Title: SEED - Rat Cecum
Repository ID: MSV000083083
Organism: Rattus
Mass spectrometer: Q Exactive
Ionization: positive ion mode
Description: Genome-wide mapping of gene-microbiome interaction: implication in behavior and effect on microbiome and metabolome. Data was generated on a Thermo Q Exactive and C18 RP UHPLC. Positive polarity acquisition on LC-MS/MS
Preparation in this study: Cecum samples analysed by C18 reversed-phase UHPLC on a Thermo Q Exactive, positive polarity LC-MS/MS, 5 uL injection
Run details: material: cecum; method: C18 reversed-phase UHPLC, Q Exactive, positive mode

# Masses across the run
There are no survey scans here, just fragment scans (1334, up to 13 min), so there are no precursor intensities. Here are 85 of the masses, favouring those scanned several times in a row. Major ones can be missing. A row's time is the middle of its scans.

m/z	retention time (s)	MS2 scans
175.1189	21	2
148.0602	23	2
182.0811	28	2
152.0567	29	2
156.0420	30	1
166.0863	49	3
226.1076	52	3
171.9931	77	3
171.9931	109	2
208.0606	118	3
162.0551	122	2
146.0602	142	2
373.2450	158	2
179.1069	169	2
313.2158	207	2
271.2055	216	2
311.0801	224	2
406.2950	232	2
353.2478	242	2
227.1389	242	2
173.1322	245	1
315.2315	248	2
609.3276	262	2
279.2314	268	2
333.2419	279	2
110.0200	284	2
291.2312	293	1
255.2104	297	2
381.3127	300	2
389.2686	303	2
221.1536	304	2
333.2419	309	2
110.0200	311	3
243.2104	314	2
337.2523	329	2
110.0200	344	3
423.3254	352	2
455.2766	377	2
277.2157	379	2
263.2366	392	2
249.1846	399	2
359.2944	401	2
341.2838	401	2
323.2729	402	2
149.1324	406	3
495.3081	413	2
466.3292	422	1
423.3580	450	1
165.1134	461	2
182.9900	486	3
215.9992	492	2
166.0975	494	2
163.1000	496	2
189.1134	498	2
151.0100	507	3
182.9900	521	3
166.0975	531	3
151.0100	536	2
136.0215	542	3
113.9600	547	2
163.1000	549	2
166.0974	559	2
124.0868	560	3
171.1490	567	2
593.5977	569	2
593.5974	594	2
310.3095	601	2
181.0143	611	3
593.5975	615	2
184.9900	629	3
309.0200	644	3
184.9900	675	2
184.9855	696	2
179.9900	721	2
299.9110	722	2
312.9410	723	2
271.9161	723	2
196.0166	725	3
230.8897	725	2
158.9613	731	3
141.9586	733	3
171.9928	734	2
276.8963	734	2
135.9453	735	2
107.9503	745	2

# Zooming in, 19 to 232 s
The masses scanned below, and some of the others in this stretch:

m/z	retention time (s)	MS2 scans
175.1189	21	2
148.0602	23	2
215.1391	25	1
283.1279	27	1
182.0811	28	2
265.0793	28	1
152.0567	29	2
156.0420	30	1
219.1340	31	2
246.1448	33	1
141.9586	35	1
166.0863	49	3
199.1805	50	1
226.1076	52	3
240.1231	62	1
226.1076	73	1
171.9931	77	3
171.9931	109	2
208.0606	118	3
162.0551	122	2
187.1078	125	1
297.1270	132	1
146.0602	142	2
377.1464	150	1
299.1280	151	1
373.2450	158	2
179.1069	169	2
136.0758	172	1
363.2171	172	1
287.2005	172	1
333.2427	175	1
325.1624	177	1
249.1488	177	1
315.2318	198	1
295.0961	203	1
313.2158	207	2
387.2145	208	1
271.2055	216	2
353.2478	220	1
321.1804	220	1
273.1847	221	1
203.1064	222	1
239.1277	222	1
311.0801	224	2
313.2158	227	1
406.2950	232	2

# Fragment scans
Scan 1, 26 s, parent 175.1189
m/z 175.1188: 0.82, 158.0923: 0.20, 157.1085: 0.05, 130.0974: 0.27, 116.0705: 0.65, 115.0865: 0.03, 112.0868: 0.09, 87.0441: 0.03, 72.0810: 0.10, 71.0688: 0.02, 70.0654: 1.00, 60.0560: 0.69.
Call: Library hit: Arginine; C6H14N4O2; [M+H]+; N=C(N)NCCCC(N)C(=O)O.
Annotated peaks:
  175.1188 = C6H15N4O2+ precursor
  158.0923 = C6H12N3O2+ loss of NH3
  157.1085 = C6H13N4O+ loss of H2O
  130.0974 = C5H12N3O+ loss of CH3NO
  116.0705 = C5H10NO2+ (piece *CCCC(N)C(=O)O)
  115.0865 = C5H11N2O+ loss of CH4N2O
  112.0868 = C5H10N3+ loss of CH5NO2
  72.0810 = C4H10N+
  70.0654 = C4H8N+

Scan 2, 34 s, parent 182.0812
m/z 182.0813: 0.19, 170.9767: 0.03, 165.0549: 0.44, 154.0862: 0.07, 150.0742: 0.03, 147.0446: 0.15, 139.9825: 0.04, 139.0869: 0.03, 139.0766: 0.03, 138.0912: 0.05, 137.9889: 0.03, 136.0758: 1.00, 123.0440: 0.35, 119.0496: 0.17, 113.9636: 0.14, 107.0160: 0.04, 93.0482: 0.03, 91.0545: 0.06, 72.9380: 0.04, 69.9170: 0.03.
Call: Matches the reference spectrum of Tyrosine. Formula C9H11NO3, ion [M+H]+, structure NC(Cc1ccc(O)cc1)C(=O)O. Class: Organic acids and derivatives / Carboxylic acids and derivatives.
Annotated peaks:
  182.0813 = C9H12NO3+ precursor
  165.0549 = C9H9O3+ loss of NH3
  147.0446 = C9H7O2+ loss of H2O + NH3
  136.0758 = C8H10NO+ loss of CH2O2
  123.0440 = C7H7O2+ loss of C2H5NO
  119.0496 = C8H7O+ loss of CH5NO2
  91.0545 = C7H7+ loss of C2H5NO3

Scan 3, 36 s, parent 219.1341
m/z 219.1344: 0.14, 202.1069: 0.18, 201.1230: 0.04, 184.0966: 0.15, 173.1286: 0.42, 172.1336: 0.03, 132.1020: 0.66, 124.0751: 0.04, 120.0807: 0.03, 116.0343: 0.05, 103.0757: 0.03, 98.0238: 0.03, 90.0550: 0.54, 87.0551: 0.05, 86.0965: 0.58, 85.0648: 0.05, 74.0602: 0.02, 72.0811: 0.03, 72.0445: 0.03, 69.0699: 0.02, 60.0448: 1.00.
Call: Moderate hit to Serylleucine, CC(C)CC(NC(=O)C(N)CO)C(=O)O; C9H18N2O4 as [M+H]+. The formula is firmer than the structure.
Annotated peaks:
  219.1344 = C9H19N2O4+ precursor
  202.1069 = C9H16NO4+ loss of NH3
  201.1230 = C9H17N2O3+ loss of H2O
  184.0966 = C9H14NO3+ loss of H2O + NH3
  173.1286 = C8H17N2O2+ loss of CH2O2
  132.1020 = C6H14NO2+ loss of C3H5NO2
  90.0550 = C3H8NO2+
  87.0551 = C3H7N2O+
  86.0965 = C5H12N+
  72.0811 = C4H10N+
  60.0448 = C2H6NO+

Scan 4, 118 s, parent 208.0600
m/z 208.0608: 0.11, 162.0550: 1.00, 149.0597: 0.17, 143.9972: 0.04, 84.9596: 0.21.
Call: Ion C10H10NO4+, likely [M+H]+ of C10H9NO4; structure open. (p = 0.91).
Annotated peaks:
  208.0608 = C10H10NO4+ precursor
  162.0550 = C9H8NO2+ loss of CH2O2
  149.0597 = C9H9O2+ loss of CHNO2

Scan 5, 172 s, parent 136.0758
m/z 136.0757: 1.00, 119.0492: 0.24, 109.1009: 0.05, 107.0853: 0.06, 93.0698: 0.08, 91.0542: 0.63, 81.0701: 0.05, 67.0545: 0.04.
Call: Ion formula C8H10NO+; adduct and structure open. (p = 1.00).
Annotated peaks:
  136.0757 = C8H10NO+ precursor
  119.0492 = C8H7O+ loss of NH3
  93.0698 = C7H9+ loss of HNCO
  91.0542 = C7H7+ loss of CH3NO
  81.0701 = C6H9+ loss of C2HNO
  67.0545 = C5H7+ loss of C3H3NO

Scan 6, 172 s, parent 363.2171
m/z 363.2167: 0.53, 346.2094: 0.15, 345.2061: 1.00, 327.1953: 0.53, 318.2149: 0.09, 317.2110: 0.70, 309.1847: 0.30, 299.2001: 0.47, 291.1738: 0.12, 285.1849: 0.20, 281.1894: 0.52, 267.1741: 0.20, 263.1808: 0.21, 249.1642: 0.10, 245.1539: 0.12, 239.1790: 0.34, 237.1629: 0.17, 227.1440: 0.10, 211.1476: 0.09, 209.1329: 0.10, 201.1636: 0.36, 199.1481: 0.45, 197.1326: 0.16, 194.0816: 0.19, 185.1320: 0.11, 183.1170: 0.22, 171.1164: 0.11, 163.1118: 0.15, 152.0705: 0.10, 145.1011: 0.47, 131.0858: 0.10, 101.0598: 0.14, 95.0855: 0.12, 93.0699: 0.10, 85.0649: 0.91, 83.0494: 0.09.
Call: Ion C21H31O5+, likely [M+H]+ of C21H30O5; structure open. (p = 0.91). Likely class: Steroids and steroid derivatives.
Possible structures for C21H30O5 [M+H]+ (probability):
  5beta-Dihydroaldosterone, CC12CCC(=O)CC1CCC1C2C(O)CC2(C=O)C(C(=O)CO)CCC12: 10%
  CC(=O)C1CCC2C3CCC4CC(=O)CCC4(C)C3C(O)CC12C(=O)O: 5%
  not listed: 85%
Annotated peaks:
  363.2167 = C21H31O5+ precursor
  345.2061 = C21H29O4+ loss of H2O
  327.1953 = C21H27O3+ loss of 2 H2O
  317.2110 = C20H29O3+ loss of CH2O2
  309.1847 = C21H25O2+ loss of 3 H2O
  299.2001 = C20H27O2+ loss of CH2O2 + H2O
  291.1738 = C21H23O+
  285.1849 = C19H25O2+ loss of C2H6O3
  281.1894 = C20H25O+
  267.1741 = C19H23O+
  249.1642 = C19H21+
  245.1539 = C16H21O2+
  239.1790 = C18H23+
  237.1629 = C18H21+
  211.1476 = C16H19+
  201.1636 = C15H21+
  199.1481 = C15H19+
  197.1326 = C15H17+
  185.1320 = C14H17+
  183.1170 = C14H15+
  171.1164 = C13H15+
  163.1118 = C11H15O+
  145.1011 = C11H13+
  131.0858 = C10H11+
  101.0598 = C5H9O2+
  95.0855 = C7H11+
  93.0699 = C7H9+
  85.0649 = C5H9O+
  83.0494 = C5H7O+

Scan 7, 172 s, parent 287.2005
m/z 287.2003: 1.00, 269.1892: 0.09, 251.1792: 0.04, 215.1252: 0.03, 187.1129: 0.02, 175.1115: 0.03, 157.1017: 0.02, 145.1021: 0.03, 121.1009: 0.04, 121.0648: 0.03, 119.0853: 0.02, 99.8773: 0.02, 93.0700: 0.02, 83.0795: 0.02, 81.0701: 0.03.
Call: Ion C19H27O2+, likely [M+H]+ of C19H26O2; structure open. (p = 0.79).
Possible structures for C19H26O2 [M+H]+ (probability):
  CC12CCCC1C1CCC3CC(=O)C=CC3(C)C1C(=O)C2: 13%
  CC12CCCC1C1=CC=C3CC(O)CC(=O)C3(C)C1CC2: 6%
  not listed: 81%
Annotated peaks:
  287.2003 = C19H27O2+ precursor
  269.1892 = C19H25O+ loss of H2O
  251.1792 = C19H23+ loss of 2 H2O
  175.1115 = C12H15O+
  157.1017 = C12H13+
  145.1021 = C11H13+
  121.1009 = C9H13+
  121.0648 = C8H9O+
  119.0853 = C9H11+
  93.0700 = C7H9+
  81.0701 = C6H9+

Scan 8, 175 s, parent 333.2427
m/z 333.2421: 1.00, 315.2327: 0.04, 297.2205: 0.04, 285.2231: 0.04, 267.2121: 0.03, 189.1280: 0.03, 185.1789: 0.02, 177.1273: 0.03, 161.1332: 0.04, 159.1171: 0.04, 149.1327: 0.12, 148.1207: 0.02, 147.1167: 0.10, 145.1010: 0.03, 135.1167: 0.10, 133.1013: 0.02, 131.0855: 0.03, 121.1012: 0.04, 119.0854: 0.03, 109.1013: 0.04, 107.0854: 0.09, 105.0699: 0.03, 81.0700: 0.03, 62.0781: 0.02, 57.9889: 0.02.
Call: Ion formula C21H33O3+; adduct and structure open. (p = 1.00). Likely class: Steroids and steroid derivatives.
Annotated peaks:
  333.2421 = C21H33O3+ precursor
  315.2327 = C21H31O2+ loss of H2O
  297.2205 = C21H29O+ loss of 2 H2O
  189.1280 = C13H17O+
  177.1273 = C12H17O+
  161.1332 = C12H17+
  159.1171 = C12H15+
  149.1327 = C11H17+
  147.1167 = C11H15+
  145.1010 = C11H13+
  135.1167 = C10H15+
  133.1013 = C10H13+
  131.0855 = C10H11+
  121.1012 = C9H13+
  119.0854 = C9H11+
  109.1013 = C8H13+
  107.0854 = C8H11+
  105.0699 = C8H9+
  81.0700 = C6H9+

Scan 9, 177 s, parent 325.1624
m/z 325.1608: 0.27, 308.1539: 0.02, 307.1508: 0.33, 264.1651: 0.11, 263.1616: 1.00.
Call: Ion C15H26NaO6+, likely [M+Na]+ of C15H26O6; structure open. (p = 0.99).
Annotated peaks:
  325.1608 = C15H26NaO6+ precursor
  307.1508 = C15H24NaO5+ loss of H2O
  263.1616 = C14H24NaO3+ loss of CH2O3

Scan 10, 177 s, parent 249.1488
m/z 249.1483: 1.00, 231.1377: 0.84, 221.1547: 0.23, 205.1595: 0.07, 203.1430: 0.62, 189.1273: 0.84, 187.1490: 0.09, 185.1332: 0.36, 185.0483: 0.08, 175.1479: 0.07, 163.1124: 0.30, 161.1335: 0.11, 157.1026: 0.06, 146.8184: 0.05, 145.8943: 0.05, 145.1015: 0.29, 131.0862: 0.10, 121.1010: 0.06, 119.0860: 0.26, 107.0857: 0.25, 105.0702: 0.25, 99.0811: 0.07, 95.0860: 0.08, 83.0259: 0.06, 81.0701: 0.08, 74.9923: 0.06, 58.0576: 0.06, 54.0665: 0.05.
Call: Ion formula C15H21O3+; adduct and structure open. (p = 1.00). Likely class: Prenol lipids.
Annotated peaks:
  249.1483 = C15H21O3+ precursor
  231.1377 = C15H19O2+ loss of H2O
  205.1595 = C14H21O+ loss of CO2
  203.1430 = C14H19O+ loss of CH2O2
  189.1273 = C13H17O+ loss of C2H4O2
  185.1332 = C14H17+ loss of CH2O2 + H2O
  175.1479 = C13H19+ loss of C2H2O3
  163.1124 = C11H15O+ loss of C4H6O2
  145.1015 = C11H13+
  131.0862 = C10H11+
  121.1010 = C9H13+
  119.0860 = C9H11+
  107.0857 = C8H11+
  105.0702 = C8H9+
  99.0811 = C6H11O+
  95.0860 = C7H11+
  81.0701 = C6H9+

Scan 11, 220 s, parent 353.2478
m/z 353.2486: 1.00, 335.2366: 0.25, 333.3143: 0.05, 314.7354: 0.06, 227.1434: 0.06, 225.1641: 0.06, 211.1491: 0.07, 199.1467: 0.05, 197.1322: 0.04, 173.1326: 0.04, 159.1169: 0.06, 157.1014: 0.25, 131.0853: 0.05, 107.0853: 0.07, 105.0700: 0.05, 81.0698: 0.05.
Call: Ion formula C24H33O2+; adduct and structure open. (p = 0.96). Likely class: Steroids and steroid derivatives. Possibly formed in the source.
Annotated peaks:
  353.2486 = C24H33O2+ precursor
  335.2366 = C24H31O+ loss of H2O
  227.1434 = C16H19O+
  225.1641 = C17H21+
  197.1322 = C15H17+
  173.1326 = C13H17+
  159.1169 = C12H15+
  157.1014 = C12H13+
  131.0853 = C10H11+
  107.0853 = C8H11+
  105.0700 = C8H9+
  81.0698 = C6H9+

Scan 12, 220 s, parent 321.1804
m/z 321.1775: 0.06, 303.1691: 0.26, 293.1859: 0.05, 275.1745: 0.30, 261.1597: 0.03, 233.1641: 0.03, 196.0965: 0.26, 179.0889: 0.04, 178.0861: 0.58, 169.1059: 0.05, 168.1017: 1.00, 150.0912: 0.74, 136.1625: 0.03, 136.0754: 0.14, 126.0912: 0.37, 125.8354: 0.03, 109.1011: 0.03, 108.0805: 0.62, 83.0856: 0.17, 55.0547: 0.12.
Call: Ion C17H25N2O4+, likely [M+H]+ of C17H24N2O4; structure open. (p = 0.92).
Annotated peaks:
  321.1775 = C17H25N2O4+ precursor
  303.1691 = C17H23N2O3+ loss of H2O
  293.1859 = C16H25N2O3+ loss of CO
  275.1745 = C16H23N2O2+ loss of CH2O2
  196.0965 = C10H14NO3+
  178.0861 = C10H12NO2+
  168.1017 = C9H14NO2+
  150.0912 = C9H12NO+
  136.0754 = C8H10NO+
  126.0912 = C7H12NO+
  108.0805 = C7H10N+
  83.0856 = C6H11+
  55.0547 = C4H7+

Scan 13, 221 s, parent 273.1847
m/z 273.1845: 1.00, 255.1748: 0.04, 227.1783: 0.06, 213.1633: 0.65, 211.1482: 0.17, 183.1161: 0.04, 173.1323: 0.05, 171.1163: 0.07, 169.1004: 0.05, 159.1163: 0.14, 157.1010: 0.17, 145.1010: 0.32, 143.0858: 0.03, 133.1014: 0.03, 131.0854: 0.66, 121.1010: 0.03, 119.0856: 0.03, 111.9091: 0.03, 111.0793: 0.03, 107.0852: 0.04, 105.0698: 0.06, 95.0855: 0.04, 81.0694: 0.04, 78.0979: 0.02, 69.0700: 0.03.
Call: Ion formula C18H25O2+; adduct and structure open. (p = 1.00).
Possible structures for C18H24O2 [M+H]+ (probability):
  CC1(CC(=O)O)CCCC2(C)c3ccccc3CCC12 (in silico): 9%
  COC(=O)C1(C)CCCC2(C)c3ccccc3CCC12: 4%
  Cc1ccc2c(c1)C1(C)CCCC(C)(C(=O)O)C1CC2: 3%
  not listed: 84%
Annotated peaks:
  273.1845 = C18H25O2+ precursor
  255.1748 = C18H23O+ loss of H2O
  213.1633 = C16H21+ loss of C2H4O2
  211.1482 = C16H19+ loss of C2H6O2
  183.1161 = C14H15+ loss of C4H10O2
  173.1323 = C13H17+
  171.1163 = C13H15+
  169.1004 = C13H13+
  159.1163 = C12H15+
  157.1010 = C12H13+
  145.1010 = C11H13+
  143.0858 = C11H11+
  133.1014 = C10H13+
  131.0854 = C10H11+
  121.1010 = C9H13+
  119.0856 = C9H11+
  107.0852 = C8H11+
  105.0698 = C8H9+
  95.0855 = C7H11+
  81.0694 = C6H9+
  69.0700 = C5H9+

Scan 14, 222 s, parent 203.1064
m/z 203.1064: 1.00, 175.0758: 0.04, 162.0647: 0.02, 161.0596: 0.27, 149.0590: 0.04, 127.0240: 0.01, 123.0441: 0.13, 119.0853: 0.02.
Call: Ion formula C13H15O2+; adduct and structure open. Possibly formed in the source. (p = 0.99).
Annotated peaks:
  203.1064 = C13H15O2+ precursor
  175.0758 = C11H11O2+ loss of C2H4
  161.0596 = C10H9O2+ loss of C3H6
  149.0590 = C9H9O2+ loss of C4H6
  123.0441 = C7H7O2+ loss of C6H8
  119.0853 = C9H11+ loss of C4H4O2

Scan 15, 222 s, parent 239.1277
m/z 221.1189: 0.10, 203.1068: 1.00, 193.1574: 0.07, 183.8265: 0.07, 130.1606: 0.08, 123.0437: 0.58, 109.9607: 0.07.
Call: Ion C13H19O4+, likely [M+H]+ of C13H18O4; structure open. (p = 0.90).
Possible structures for C13H18O4 [M+H]+ (probability):
  7-(3,5-dihydroxyphenyl)heptanoic acid, O=C(O)CCCCCCc1cc(O)cc(O)c1 (in silico): 19%
  not listed: 81%
Annotated peaks:
  203.1068 = C13H15O2+ loss of 2 H2O
  123.0437 = C7H7O2+

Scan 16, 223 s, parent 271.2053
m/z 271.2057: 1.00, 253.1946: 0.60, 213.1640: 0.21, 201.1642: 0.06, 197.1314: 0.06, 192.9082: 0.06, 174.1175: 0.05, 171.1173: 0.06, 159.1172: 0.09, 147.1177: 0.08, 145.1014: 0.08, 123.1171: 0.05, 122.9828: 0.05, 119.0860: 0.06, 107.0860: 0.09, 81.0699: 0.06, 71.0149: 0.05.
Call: Ion formula C19H27O+; adduct and structure open. (p = 1.00). Likely class: Steroids and steroid derivatives.
Annotated peaks:
  271.2057 = C19H27O+ precursor
  253.1946 = C19H25+ loss of H2O
  213.1640 = C16H21+ loss of C3H6O
  201.1642 = C15H21+ loss of C4H6O
  171.1173 = C13H15+
  159.1172 = C12H15+
  147.1177 = C11H15+
  145.1014 = C11H13+
  123.1171 = C9H15+
  119.0860 = C9H11+
  107.0860 = C8H11+
  81.0699 = C6H9+

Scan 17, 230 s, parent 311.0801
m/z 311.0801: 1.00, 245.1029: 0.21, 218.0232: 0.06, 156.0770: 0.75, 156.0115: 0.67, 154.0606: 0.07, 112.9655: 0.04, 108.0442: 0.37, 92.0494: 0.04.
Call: [M+H]+, C12H14N4O4S, COc1cc(NS(=O)(=O)c2ccc(N)cc2)nc(OC)n1, Sulfadimethoxine [level 2] The spectrum does not separate it from Sulfadoxine (COc1ncnc(NS(=O)(=O)c2ccc(N)cc2)c1OC). Class: Benzene and substituted derivatives.
Annotated peaks:
  311.0801 = C12H15N4O4S+ precursor
  245.1029 = C12H13N4O2+ loss of H2O2S
  218.0232 = C6H8N3O4S+ loss of C6H7N
  156.0770 = C6H10N3O2+
  156.0115 = C6H6NO2S+
  108.0442 = C6H6NO+

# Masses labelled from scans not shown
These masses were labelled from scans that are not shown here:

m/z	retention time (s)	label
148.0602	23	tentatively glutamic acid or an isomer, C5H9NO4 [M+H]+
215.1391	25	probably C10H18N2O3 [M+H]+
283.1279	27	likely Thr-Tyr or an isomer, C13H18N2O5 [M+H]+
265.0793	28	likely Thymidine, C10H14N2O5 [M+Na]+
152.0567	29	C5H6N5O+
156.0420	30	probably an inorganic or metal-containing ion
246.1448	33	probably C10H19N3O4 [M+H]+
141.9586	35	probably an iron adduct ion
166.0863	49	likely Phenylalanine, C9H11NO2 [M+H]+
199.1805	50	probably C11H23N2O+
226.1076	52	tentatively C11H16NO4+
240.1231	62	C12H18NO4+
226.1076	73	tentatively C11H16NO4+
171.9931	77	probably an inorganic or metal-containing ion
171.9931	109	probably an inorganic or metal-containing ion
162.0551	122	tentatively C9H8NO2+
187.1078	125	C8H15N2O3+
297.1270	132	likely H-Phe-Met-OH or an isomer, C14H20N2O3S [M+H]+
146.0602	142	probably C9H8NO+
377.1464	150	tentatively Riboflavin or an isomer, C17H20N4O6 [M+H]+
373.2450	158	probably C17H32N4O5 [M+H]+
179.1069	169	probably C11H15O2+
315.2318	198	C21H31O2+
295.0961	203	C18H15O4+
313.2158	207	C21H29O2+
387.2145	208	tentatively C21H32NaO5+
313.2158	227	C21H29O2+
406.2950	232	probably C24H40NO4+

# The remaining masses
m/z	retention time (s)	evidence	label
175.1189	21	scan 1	putatively Arginine, C6H14N4O2 [M+H]+
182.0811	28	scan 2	putatively Tyrosine, C9H11NO3 [M+H]+
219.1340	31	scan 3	tentatively Serylleucine or an isomer, C9H18N2O4 [M+H]+
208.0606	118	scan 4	probably C10H9NO4 [M+H]+
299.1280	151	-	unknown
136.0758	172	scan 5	C8H10NO+
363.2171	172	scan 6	probably C21H30O5 [M+H]+
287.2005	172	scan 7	probably C19H26O2 [M+H]+
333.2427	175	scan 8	C21H33O3+
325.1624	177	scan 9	probably C15H26O6 [M+Na]+
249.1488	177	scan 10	C15H21O3+
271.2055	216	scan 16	C19H27O+
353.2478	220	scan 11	C24H33O2+
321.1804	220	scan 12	probably C17H24N2O4 [M+H]+
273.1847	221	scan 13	C18H25O2+
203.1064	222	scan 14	C13H15O2+
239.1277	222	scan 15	probably C13H18O4 [M+H]+
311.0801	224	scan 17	putatively Sulfadimethoxine or an isomer, C12H14N4O4S [M+H]+, often an added standard